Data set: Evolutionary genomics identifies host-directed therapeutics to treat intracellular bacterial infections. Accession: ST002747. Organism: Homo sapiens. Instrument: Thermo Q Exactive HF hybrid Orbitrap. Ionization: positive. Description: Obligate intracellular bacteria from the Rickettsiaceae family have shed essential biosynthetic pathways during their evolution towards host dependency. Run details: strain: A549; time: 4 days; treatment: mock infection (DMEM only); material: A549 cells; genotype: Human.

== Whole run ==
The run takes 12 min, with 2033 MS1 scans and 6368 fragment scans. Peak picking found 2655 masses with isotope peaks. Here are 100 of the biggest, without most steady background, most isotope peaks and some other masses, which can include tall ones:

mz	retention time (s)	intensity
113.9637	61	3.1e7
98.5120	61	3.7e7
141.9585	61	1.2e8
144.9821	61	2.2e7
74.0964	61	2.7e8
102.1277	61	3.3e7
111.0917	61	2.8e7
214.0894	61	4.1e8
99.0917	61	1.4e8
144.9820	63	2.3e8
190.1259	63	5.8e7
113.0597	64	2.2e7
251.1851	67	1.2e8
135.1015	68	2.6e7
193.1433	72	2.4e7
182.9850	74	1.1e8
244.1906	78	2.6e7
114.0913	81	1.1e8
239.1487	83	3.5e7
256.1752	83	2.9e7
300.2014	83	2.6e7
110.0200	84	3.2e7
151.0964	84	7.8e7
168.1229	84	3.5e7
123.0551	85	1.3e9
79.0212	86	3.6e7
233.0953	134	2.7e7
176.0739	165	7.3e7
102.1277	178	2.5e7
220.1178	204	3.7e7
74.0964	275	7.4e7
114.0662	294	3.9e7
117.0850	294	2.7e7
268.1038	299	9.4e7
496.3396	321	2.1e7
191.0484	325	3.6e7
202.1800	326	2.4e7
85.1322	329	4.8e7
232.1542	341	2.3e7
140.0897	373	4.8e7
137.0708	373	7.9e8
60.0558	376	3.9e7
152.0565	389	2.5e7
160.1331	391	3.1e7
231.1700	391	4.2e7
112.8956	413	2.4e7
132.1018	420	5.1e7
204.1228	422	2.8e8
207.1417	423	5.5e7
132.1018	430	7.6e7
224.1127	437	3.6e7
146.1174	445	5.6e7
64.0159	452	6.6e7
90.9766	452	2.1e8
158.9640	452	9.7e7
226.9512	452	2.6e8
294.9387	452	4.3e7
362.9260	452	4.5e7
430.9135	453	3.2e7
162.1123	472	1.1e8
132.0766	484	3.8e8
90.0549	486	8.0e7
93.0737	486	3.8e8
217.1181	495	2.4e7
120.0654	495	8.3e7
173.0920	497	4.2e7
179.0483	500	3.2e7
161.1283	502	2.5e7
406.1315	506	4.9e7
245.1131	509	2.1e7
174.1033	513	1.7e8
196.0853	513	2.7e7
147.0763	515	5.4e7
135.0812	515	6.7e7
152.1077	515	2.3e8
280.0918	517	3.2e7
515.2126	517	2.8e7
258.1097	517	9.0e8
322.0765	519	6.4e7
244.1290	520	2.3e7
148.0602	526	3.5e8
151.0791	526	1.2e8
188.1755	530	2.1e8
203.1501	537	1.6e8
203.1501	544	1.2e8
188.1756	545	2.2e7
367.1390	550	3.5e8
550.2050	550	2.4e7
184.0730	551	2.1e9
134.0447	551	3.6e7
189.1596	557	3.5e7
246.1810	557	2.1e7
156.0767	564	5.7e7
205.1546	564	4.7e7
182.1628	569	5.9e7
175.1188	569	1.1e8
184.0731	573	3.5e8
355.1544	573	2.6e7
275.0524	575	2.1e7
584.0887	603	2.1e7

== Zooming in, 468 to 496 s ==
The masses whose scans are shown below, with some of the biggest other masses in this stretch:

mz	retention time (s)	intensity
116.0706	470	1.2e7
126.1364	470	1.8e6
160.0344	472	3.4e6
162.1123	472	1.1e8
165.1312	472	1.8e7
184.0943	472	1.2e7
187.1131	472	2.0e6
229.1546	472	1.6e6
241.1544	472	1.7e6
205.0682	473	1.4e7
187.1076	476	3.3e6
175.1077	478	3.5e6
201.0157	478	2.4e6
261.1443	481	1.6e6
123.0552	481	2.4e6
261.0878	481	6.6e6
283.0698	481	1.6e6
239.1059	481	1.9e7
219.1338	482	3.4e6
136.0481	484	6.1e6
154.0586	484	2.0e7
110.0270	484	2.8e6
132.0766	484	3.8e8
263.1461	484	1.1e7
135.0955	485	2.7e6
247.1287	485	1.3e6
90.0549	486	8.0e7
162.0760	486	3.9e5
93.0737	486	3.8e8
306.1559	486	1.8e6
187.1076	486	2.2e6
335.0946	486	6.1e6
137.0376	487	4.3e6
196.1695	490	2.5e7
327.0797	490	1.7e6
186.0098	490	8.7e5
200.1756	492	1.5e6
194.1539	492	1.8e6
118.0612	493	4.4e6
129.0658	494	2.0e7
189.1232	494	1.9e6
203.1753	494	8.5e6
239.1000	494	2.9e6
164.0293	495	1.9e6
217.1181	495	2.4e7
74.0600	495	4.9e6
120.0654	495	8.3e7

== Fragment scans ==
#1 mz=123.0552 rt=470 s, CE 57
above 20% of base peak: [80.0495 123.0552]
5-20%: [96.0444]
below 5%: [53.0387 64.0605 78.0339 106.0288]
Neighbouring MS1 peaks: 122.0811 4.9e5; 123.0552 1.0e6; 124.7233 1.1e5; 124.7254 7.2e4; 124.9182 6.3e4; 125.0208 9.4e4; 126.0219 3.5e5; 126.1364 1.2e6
Neutral formula C6H6N2O ([M+H]+); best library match Nicotinamide, SMILES c1ccncc1C(N)=O.
Peak assignments: 123.0552 precursor | 106.0288 C6H4NO+ loss of NH3 | 96.0444 C5H6NO+ loss of HCN | 80.0495 C5H6N+ loss of HNCO | 78.0339 C5H4N+ loss of CH3NO | 53.0387 C4H5+ loss of C2H2N2O

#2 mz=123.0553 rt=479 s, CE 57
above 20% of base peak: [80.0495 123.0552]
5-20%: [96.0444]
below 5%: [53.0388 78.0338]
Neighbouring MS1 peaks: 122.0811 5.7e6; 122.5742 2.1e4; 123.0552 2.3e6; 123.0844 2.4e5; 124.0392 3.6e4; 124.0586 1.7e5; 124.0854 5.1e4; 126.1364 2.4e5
Level 2: Nicotinamide | C6H6N2O | [M+H]+ | NC(=O)c1cccnc1.
Peak assignments: 123.0552 precursor | 96.0444 C5H6NO+ loss of HCN | 80.0495 C5H6N+ loss of HNCO | 78.0338 C5H4N+ loss of CH3NO | 53.0388 C4H5+ loss of C2H2N2O

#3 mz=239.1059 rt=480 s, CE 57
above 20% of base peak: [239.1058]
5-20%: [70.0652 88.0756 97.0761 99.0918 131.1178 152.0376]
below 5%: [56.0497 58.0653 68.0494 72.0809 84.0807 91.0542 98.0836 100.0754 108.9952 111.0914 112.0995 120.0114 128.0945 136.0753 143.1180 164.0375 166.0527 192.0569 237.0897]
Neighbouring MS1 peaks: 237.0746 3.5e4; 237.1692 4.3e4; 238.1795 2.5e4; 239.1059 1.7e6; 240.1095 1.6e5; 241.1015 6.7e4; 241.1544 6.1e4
Level 3: C8H18N2O4S | [M+H]+ | 4-(2-Hydroxyethyl)-1-piperazineethanesulfonic acid or isomer | O=S(=O)([O-])CCN1CC[NH+](CCO)CC1. (Diazinanes).
Peak assignments: 239.1058 precursor | 164.0375 C5H10NO3S+ loss of C3H9NO | 152.0376 C4H10NO3S+ loss of C4H9NO | 143.1180 C7H15N2O+ loss of CH4O3S | 131.1178 C6H15N2O+ | 100.0754 C5H10NO+ | 99.0918 C5H11N2+ | 97.0761 C5H9N2+ | 88.0756 C4H10NO+ | 84.0807 C5H10N+ | 70.0652 C4H8N+ | 58.0653 C3H8N+

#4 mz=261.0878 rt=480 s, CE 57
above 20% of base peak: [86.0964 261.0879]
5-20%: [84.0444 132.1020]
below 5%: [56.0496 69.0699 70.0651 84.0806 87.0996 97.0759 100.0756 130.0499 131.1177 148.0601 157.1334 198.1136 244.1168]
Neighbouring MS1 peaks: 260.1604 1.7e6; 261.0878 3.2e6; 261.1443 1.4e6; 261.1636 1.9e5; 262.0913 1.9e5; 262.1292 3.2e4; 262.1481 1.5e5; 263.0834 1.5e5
Appears at about the same time as scan 3, and the two masses fit one molecule, C8H18N2O4S, as [M+H]+ there and [M+Na]+ here. C8H18N2O4S, seen as [M+Na]+; assigned to 4-(2-Hydroxyethyl)-1-piperazineethanesulfonic acid, O=S(=O)(O)CCN1CCN(CCO)CC1. (p = 0.93). Likely class: Diazinanes.
Peak assignments: 261.0879 precursor | 157.1334 C8H17N2O+ (*CCN1CCN(CCO)CC1) | 148.0601 C5H10NO4+ | 132.1020 C6H14NO2+ | 130.0499 C5H8NO3+ | 100.0756 C5H10NO+ | 97.0759 C5H9N2+ | 86.0964 C5H12N+ | 84.0806 C5H10N+ | 84.0444 C4H6NO+ | 70.0651 C4H8N+ | 69.0699 C5H9+ | 56.0496 C3H6N+
Structure candidates for C8H18N2O4S [M+Na]+, most likely first: 4-(2-Hydroxyethyl)-1-piperazineethanesulfonic acid, O=S(=O)(O)CCN1CCN(CCO)CC1, p=93% | something else, p=7%

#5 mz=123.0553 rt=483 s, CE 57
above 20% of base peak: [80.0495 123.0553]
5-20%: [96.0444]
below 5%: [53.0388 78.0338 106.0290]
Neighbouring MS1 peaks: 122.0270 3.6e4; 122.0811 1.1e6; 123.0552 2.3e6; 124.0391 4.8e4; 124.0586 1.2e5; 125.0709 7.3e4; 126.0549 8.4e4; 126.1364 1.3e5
Nicotinamide, C6H6N2O, [M+H]+, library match (level 2). SMILES NC(=O)c1cccnc1. (Pyridines and derivatives).
Peak assignments: 123.0553 precursor | 106.0290 C6H4NO+ loss of NH3 | 96.0444 C5H6NO+ loss of HCN | 80.0495 C5H6N+ loss of HNCO | 78.0338 C5H4N+ loss of CH3NO | 53.0388 C4H5+ loss of C2H2N2O

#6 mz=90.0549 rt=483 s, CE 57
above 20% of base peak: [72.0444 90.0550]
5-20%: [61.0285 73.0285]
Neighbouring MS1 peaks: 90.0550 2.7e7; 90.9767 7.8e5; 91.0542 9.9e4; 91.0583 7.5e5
Likely formula C3H7NO2 ([M+H]+, ion C3H8NO2+). (p = 0.99).
Peak assignments: 90.0550 precursor | 73.0285 C3H5O2+ loss of NH3 | 72.0444 C3H6NO+ loss of H2O | 61.0285 C2H5O2+ loss of CH3N
Structure candidates for C3H7NO2 [M+H]+, most likely first: beta-Alanine, NCCC(=O)O, p=12% | something else, p=88%

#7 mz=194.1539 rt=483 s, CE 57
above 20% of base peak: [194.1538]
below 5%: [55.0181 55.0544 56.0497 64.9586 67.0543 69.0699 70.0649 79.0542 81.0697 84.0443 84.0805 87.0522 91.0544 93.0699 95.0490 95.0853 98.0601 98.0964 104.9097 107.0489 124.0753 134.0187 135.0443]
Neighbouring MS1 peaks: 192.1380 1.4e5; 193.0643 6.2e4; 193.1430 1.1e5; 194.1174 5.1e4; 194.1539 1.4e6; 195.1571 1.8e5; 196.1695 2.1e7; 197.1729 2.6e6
Likely formula C12H19NO ([M+H]+, ion C12H20NO+). (p = 0.84).
Peak assignments: 194.1538 precursor | 124.0753 C7H10NO+ loss of C5H10 | 107.0489 C7H7O+ loss of C5H13N | 98.0964 C6H12N+ loss of C6H8O | 98.0601 C5H8NO+ loss of C7H12 | 95.0853 C7H11+ loss of C5H9NO | 95.0490 C6H7O+ loss of C6H13N | 93.0699 C7H9+ | 91.0544 C7H7+ | 84.0805 C5H10N+ | 84.0443 C4H6NO+ | 81.0697 C6H9+ | 79.0542 C6H7+ | 70.0649 C4H8N+ | 69.0699 C5H9+ | 67.0543 C5H7+ | 56.0497 C3H6N+ | 55.0544 C4H7+ | 55.0181 C3H3O+
Structure candidates for C12H19NO [M+H]+, most likely first: 1-azatricyclo[7.3.1.05,13]tridecan-2-one, O=C1CCC2CCCC3CCCN1C32, p=15% | 4-methyl-9-azatricyclo[7.3.0.03,5]dodecan-8-one, CC1C2CCC(=O)N3CCCC3CC12, p=6% | C=CCC1CCCC(=O)N2CCCC12, p=5% | something else, p=74%

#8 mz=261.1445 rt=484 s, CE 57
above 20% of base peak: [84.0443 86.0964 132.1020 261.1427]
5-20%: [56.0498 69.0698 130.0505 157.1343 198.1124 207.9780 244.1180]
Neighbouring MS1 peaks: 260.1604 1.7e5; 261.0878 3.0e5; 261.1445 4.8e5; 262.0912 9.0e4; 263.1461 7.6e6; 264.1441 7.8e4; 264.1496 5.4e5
Level 2: gamma-Glutamylleucine | C11H20N2O5 | [M+H]+ | CC(C)CC(NC(=O)CCC(N)C(=O)O)C(=O)O No standard was run, so an isomer is possible. Compound class: Organic acids and derivatives / Carboxylic acids and derivatives.
Peak assignments: 261.1427 precursor | 244.1180 C11H18NO5+ loss of NH3 | 198.1124 C10H16NO3+ loss of CH5NO2 | 132.1020 C6H14NO2+ | 130.0505 C5H8NO3+ | 86.0964 C5H12N+ | 84.0443 C4H6NO+ | 56.0498 C3H6N+

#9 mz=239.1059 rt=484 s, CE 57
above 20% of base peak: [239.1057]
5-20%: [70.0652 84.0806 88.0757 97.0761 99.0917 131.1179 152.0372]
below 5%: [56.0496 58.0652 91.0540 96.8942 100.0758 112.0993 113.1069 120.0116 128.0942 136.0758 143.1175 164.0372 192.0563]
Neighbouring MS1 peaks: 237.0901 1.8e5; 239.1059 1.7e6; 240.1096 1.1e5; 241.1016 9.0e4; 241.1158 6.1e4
Appears at about the same time as scan 4, and the two masses fit one molecule, C8H18N2O4S, as [M+Na]+ there and [M+H]+ here. Level 3: C8H18N2O4S | [M+H]+ | 4-(2-Hydroxyethyl)-1-piperazineethanesulfonic acid or isomer | O=S(=O)([O-])CCN1CC[NH+](CCO)CC1.
Peak assignments: 239.1057 precursor | 164.0372 C5H10NO3S+ loss of C3H9NO | 152.0372 C4H10NO3S+ loss of C4H9NO | 143.1175 C7H15N2O+ loss of CH4O3S | 131.1179 C6H15N2O+ | 100.0758 C5H10NO+ | 99.0917 C5H11N2+ | 97.0761 C5H9N2+ | 88.0757 C4H10NO+ | 84.0806 C5H10N+ | 70.0652 C4H8N+ | 58.0652 C3H8N+

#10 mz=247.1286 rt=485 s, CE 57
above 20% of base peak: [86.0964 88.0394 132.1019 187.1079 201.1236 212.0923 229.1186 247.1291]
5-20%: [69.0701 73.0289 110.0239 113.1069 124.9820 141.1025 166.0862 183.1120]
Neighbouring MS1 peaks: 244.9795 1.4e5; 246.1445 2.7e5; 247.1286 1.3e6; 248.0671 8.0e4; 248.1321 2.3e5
Level 3: C10H18N2O5 | [M+H]+ | aspartylleucine or isomer | CC(C)CC(NC(=O)C(N)CC(=O)O)C(=O)O.
Peak assignments: 247.1291 precursor | 229.1186 C10H17N2O4+ loss of H2O | 212.0923 C10H14NO4+ loss of H2O + NH3 | 201.1236 C9H17N2O3+ loss of CH2O2 | 187.1079 C8H15N2O3+ loss of C2H4O2 | 183.1120 C9H15N2O2+ loss of CH2O2 + H2O | 166.0862 C9H12NO2+ | 141.1025 C7H13N2O+ | 132.1019 C6H14NO2+ | 113.1069 C6H13N2+ | 110.0239 C5H4NO2+ | 88.0394 C3H6NO2+ | 86.0964 C5H12N+ | 69.0701 C5H9+

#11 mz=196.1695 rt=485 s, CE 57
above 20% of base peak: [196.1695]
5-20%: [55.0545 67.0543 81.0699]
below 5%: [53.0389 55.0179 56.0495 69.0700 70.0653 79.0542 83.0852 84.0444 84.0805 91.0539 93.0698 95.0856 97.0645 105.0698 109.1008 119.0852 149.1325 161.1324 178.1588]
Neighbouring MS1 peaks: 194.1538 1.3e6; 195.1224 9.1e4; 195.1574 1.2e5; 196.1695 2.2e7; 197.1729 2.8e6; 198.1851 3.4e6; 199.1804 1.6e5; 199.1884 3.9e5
Likely formula C12H21NO ([M+H]+, ion C12H22NO+). (p = 0.75).
Peak assignments: 196.1695 precursor | 178.1588 C12H20N+ loss of H2O | 161.1324 C12H17+ loss of H2O + NH3 | 149.1325 C11H17+ loss of CH5NO | 119.0852 C9H11+ | 109.1008 C8H13+ loss of C4H9NO | 105.0698 C8H9+ | 97.0645 C6H9O+ loss of C6H13N | 95.0856 C7H11+ | 93.0698 C7H9+ | 91.0539 C7H7+ | 84.0805 C5H10N+ | 84.0444 C4H6NO+ | 83.0852 C6H11+ | 81.0699 C6H9+ | 79.0542 C6H7+ | 70.0653 C4H8N+ | 69.0700 C5H9+ | 67.0543 C5H7+ | 56.0495 C3H6N+ | 55.0545 C4H7+ | 55.0179 C3H3O+ | 53.0389 C4H5+
Structure candidates for C12H21NO [M+H]+, most likely first: 5-[(E)-oct-1-enyl]pyrrolidin-2-one, CCCCCCC=CC1CCC(=O)N1, p=16% | something else, p=84%

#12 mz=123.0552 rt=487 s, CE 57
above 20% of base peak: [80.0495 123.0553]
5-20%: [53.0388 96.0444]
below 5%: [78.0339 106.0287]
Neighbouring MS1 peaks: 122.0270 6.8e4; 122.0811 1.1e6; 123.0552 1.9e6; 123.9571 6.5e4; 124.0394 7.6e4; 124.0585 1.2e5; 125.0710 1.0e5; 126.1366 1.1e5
Nicotinamide, C6H6N2O, [M+H]+, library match (level 2). SMILES NC(=O)c1cccnc1. Belongs to Organoheterocyclic compounds > Pyridines and derivatives.
Peak assignments: 123.0553 precursor | 106.0287 C6H4NO+ loss of NH3 | 96.0444 C5H6NO+ loss of HCN | 80.0495 C5H6N+ loss of HNCO | 78.0339 C5H4N+ loss of CH3NO | 53.0388 C4H5+ loss of C2H2N2O

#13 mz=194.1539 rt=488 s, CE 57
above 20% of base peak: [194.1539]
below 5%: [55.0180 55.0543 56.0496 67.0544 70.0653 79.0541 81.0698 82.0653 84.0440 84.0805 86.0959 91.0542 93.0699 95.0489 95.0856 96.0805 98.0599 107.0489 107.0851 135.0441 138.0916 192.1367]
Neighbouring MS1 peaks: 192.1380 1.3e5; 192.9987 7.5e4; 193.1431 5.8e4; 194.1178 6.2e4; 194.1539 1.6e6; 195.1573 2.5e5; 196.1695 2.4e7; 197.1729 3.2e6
Likely formula C12H19NO ([M+H]+, ion C12H20NO+). (p = 0.85).
Peak assignments: 194.1539 precursor | 138.0916 C8H12NO+ loss of C4H8 | 107.0851 C8H11+ loss of C4H9NO | 107.0489 C7H7O+ loss of C5H13N | 98.0599 C5H8NO+ loss of C7H12 | 96.0805 C6H10N+ loss of C6H10O | 95.0856 C7H11+ loss of C5H9NO | 95.0489 C6H7O+ loss of C6H13N | 93.0699 C7H9+ | 91.0542 C7H7+ | 86.0959 C5H12N+ | 84.0805 C5H10N+ | 84.0440 C4H6NO+ | 82.0653 C5H8N+ | 81.0698 C6H9+ | 79.0541 C6H7+ | 70.0653 C4H8N+ | 67.0544 C5H7+ | 56.0496 C3H6N+ | 55.0543 C4H7+ | 55.0180 C3H3O+
Structure candidates for C12H19NO [M+H]+, most likely first: 1-azatricyclo[7.3.1.05,13]tridecan-2-one, O=C1CCC2CCCC3CCCN1C32, p=15% | 4-methyl-9-azatricyclo[7.3.0.03,5]dodecan-8-one, CC1C2CCC(=O)N3CCCC3CC12, p=6% | C=CCC1CCCC(=O)N2CCCC12, p=5% | something else, p=74%

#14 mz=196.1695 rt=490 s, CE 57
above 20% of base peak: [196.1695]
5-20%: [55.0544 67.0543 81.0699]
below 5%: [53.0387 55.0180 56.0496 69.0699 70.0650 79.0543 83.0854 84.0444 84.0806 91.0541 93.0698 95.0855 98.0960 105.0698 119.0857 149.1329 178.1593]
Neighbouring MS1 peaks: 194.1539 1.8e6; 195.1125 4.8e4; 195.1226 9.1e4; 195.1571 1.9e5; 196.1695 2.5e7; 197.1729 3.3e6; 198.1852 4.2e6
Likely formula C12H21NO ([M+H]+, ion C12H22NO+). (p = 0.75).
Peak assignments: 196.1695 precursor | 178.1593 C12H20N+ loss of H2O | 149.1329 C11H17+ loss of CH5NO | 119.0857 C9H11+ | 105.0698 C8H9+ | 98.0960 C6H12N+ loss of C6H10O | 95.0855 C7H11+ | 93.0698 C7H9+ | 91.0541 C7H7+ | 84.0806 C5H10N+ | 84.0444 C4H6NO+ | 83.0854 C6H11+ | 81.0699 C6H9+ | 79.0543 C6H7+ | 70.0650 C4H8N+ | 69.0699 C5H9+ | 67.0543 C5H7+ | 56.0496 C3H6N+ | 55.0544 C4H7+ | 55.0180 C3H3O+ | 53.0387 C4H5+
Structure candidates for C12H21NO [M+H]+, most likely first: 5-[(E)-oct-1-enyl]pyrrolidin-2-one, CCCCCCC=CC1CCC(=O)N1, p=16% | something else, p=84%

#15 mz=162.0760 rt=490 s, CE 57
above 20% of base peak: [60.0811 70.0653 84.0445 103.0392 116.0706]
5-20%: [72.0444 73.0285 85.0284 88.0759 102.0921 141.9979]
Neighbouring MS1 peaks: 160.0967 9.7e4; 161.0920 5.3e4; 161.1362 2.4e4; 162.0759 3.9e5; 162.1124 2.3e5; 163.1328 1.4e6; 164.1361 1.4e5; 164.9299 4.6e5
Likely formula C6H11NO4 ([M+H]+, ion C6H12NO4+). (p = 0.91).
Peak assignments: 116.0706 C5H10NO2+ loss of CH2O2 | 103.0392 C4H7O3+ loss of C2H5NO | 88.0759 C4H10NO+ loss of C2H2O3 | 85.0284 C4H5O2+ loss of C2H7NO2 | 84.0445 C4H6NO+ loss of C2H6O3 | 73.0285 C3H5O2+ loss of C3H7NO2 | 72.0444 C3H6NO+ loss of C3H6O3 | 70.0653 C4H8N+ loss of C2H4O4 | 60.0811 C3H10N+

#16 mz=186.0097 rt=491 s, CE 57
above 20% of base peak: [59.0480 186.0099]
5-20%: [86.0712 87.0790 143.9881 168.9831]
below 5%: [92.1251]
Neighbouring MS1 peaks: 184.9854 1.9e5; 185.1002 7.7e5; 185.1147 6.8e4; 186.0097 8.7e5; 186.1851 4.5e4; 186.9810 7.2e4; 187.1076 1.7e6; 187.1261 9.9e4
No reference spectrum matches. Formula candidates: C3H9ClN3O2S+ 0.66. If right, neutral C3H8ClN3O2S, [M+H]+. If C3H9ClN3O2S+: peaks explained: 168.9831 C3H6ClN2O2S+, 143.9881 C2H7ClNO2S+, 86.0712 C3H8N3+. Neutral losses: NH3 to 168.9831.

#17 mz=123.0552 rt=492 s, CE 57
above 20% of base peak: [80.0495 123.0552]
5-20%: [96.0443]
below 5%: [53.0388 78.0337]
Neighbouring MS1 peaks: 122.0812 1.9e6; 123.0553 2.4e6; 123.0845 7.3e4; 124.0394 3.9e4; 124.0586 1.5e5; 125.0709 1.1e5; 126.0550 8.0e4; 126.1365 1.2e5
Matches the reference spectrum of Nicotinamide. Formula C6H6N2O, ion [M+H]+, structure c1ccc(C(N)=O)cn1. Compound class: Organoheterocyclic compounds / Pyridines and derivatives.
Peak assignments: 123.0552 precursor | 96.0443 C5H6NO+ loss of HCN | 80.0495 C5H6N+ loss of HNCO | 78.0337 C5H4N+ loss of CH3NO | 53.0388 C4H5+ loss of C2H2N2O

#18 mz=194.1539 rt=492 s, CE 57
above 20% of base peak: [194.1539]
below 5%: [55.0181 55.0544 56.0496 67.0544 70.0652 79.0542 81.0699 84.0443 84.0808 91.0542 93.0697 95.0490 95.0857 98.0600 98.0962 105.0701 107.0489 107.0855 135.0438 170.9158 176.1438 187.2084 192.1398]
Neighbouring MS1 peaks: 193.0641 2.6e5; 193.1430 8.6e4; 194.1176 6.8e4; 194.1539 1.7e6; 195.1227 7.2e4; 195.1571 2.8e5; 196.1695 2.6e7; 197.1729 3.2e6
Likely formula C12H19NO ([M+H]+, ion C12H20NO+). (p = 0.85).
Peak assignments: 194.1539 precursor | 176.1438 C12H18N+ loss of H2O | 107.0855 C8H11+ loss of C4H9NO | 107.0489 C7H7O+ loss of C5H13N | 105.0701 C8H9+ loss of C4H11NO | 98.0962 C6H12N+ loss of C6H8O | 98.0600 C5H8NO+ loss of C7H12 | 95.0857 C7H11+ loss of C5H9NO | 95.0490 C6H7O+ loss of C6H13N | 93.0697 C7H9+ | 91.0542 C7H7+ | 84.0808 C5H10N+ | 84.0443 C4H6NO+ | 81.0699 C6H9+ | 79.0542 C6H7+ | 70.0652 C4H8N+ | 67.0544 C5H7+ | 56.0496 C3H6N+ | 55.0544 C4H7+ | 55.0181 C3H3O+
Structure candidates for C12H19NO [M+H]+, most likely first: 1-azatricyclo[7.3.1.05,13]tridecan-2-one, O=C1CCC2CCCC3CCCN1C32, p=15% | 4-methyl-9-azatricyclo[7.3.0.03,5]dodecan-8-one, CC1C2CCC(=O)N3CCCC3CC12, p=6% | C=CCC1CCCC(=O)N2CCCC12, p=5% | something else, p=74%

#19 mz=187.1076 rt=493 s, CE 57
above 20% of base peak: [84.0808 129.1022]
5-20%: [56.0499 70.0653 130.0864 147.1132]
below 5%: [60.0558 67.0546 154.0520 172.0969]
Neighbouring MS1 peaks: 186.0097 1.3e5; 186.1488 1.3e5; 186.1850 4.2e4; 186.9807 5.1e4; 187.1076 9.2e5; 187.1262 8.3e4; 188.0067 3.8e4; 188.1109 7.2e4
Ion formula C8H15N2O3+; adduct and structure open. (p = 1.00). Likely class: Carboxylic acids and derivatives.
Peak assignments: 130.0864 C6H12NO2+ loss of C2H3NO | 129.1022 C6H13N2O+ loss of C2H2O2 | 84.0808 C5H10N+ | 70.0653 C4H8N+ | 67.0546 C5H7+ | 56.0499 C3H6N+

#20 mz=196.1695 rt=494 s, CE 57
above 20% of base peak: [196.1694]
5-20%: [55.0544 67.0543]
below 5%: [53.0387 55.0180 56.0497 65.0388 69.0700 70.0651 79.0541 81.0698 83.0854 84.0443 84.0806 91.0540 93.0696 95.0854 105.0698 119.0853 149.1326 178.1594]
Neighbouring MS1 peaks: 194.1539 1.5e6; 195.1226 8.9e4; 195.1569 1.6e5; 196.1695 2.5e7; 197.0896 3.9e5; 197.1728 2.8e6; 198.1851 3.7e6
Likely formula C12H21NO ([M+H]+, ion C12H22NO+). (p = 0.75).
Peak assignments: 196.1694 precursor | 178.1594 C12H20N+ loss of H2O | 149.1326 C11H17+ loss of CH5NO | 119.0853 C9H11+ | 105.0698 C8H9+ | 95.0854 C7H11+ | 93.0696 C7H9+ | 91.0540 C7H7+ | 84.0806 C5H10N+ | 84.0443 C4H6NO+ | 83.0854 C6H11+ | 81.0698 C6H9+ | 79.0541 C6H7+ | 70.0651 C4H8N+ | 69.0700 C5H9+ | 67.0543 C5H7+ | 65.0388 C5H5+ | 56.0497 C3H6N+ | 55.0544 C4H7+ | 55.0180 C3H3O+ | 53.0387 C4H5+
Structure candidates for C12H21NO [M+H]+, most likely first: 5-[(E)-oct-1-enyl]pyrrolidin-2-one, CCCCCCC=CC1CCC(=O)N1, p=16% | something else, p=84%

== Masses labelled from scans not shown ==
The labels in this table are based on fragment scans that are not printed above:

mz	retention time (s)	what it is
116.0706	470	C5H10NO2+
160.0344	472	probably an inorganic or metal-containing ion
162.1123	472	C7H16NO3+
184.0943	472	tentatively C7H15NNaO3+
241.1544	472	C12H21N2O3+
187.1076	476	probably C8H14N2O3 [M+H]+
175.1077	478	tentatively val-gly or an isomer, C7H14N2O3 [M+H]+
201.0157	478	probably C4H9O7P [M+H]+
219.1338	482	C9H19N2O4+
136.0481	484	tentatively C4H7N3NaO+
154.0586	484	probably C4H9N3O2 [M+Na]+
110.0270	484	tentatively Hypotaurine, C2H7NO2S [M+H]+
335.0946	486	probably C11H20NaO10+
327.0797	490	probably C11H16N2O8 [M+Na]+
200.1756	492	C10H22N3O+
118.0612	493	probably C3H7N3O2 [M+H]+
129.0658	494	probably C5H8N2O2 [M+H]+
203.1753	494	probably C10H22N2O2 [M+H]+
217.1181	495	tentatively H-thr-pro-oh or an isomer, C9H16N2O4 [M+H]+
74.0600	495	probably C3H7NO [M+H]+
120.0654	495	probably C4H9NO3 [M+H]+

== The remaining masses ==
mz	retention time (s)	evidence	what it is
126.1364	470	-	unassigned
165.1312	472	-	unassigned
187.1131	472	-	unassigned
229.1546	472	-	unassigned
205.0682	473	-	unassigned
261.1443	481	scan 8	putatively gamma-Glutamylleucine or an isomer, C11H20N2O5 [M+H]+
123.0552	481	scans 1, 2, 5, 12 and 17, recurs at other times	putatively Nicotinamide, C6H6N2O [M+H]+ (perhaps background, or a peak's tail)
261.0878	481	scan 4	4-(2-Hydroxyethyl)-1-piperazineethanesulfonic acid, C8H18N2O4S [M+Na]+, usually a lab contaminant
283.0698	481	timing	probably [M+2Na-H]+ of the molecule that gives 261.0878 (C8H18N2O4S), usually a lab contaminant
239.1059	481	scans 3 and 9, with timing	probably [M+H]+ of the molecule that gives 261.0878 (C8H18N2O4S), usually a lab contaminant
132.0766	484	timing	probably [M+H]+ of the molecule that gives 154.0586 (C4H9N3O2)
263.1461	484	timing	probably [2M+H]+ of the molecule that gives 154.0586 (C4H9N3O2)
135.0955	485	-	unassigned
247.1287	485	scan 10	tentatively aspartylleucine or an isomer, C10H18N2O5 [M+H]+
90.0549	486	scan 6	probably C3H7NO2 [M+H]+
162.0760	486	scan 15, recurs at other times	probably C6H11NO4 [M+H]+ (perhaps background, or a peak's tail)
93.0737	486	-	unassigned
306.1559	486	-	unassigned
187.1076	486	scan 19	C8H15N2O3+
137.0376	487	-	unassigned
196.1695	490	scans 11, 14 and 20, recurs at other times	probably C12H21NO [M+H]+ (perhaps background, or a peak's tail)
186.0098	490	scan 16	unassigned
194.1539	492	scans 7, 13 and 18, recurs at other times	probably C12H19NO [M+H]+ (perhaps background, or a peak's tail)
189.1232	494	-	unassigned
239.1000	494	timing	probably [M+Na]+ of the molecule that gives 217.1181 (tentatively H-thr-pro-oh or an isomer)
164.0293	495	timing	probably [M+2Na-H]+ of the molecule that gives 120.0654 (C4H9NO3)

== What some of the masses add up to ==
- At 481 s, 3 masses probably come from one molecule, 4-(2-Hydroxyethyl)-1-piperazineethanesulfonic acid (C8H18N2O4S), usually a lab contaminant: 261.0878 [M+Na]+, 239.1059 [M+H]+ and 283.0698 [M+2Na-H]+.
- At 484 s, 3 masses probably come from one molecule, C4H9N3O2: 154.0586 [M+Na]+, 132.0766 [M+H]+ and 263.1461 [2M+H]+.
- At 495 s, 2 masses probably come from one molecule, tentatively H-thr-pro-oh or an isomer (C9H16N2O4): 217.1181 [M+H]+ and 239.1000 [M+Na]+.
- At 495 s, 2 masses probably come from one molecule, C4H9NO3: 120.0654 [M+H]+ and 164.0293 [M+2Na-H]+.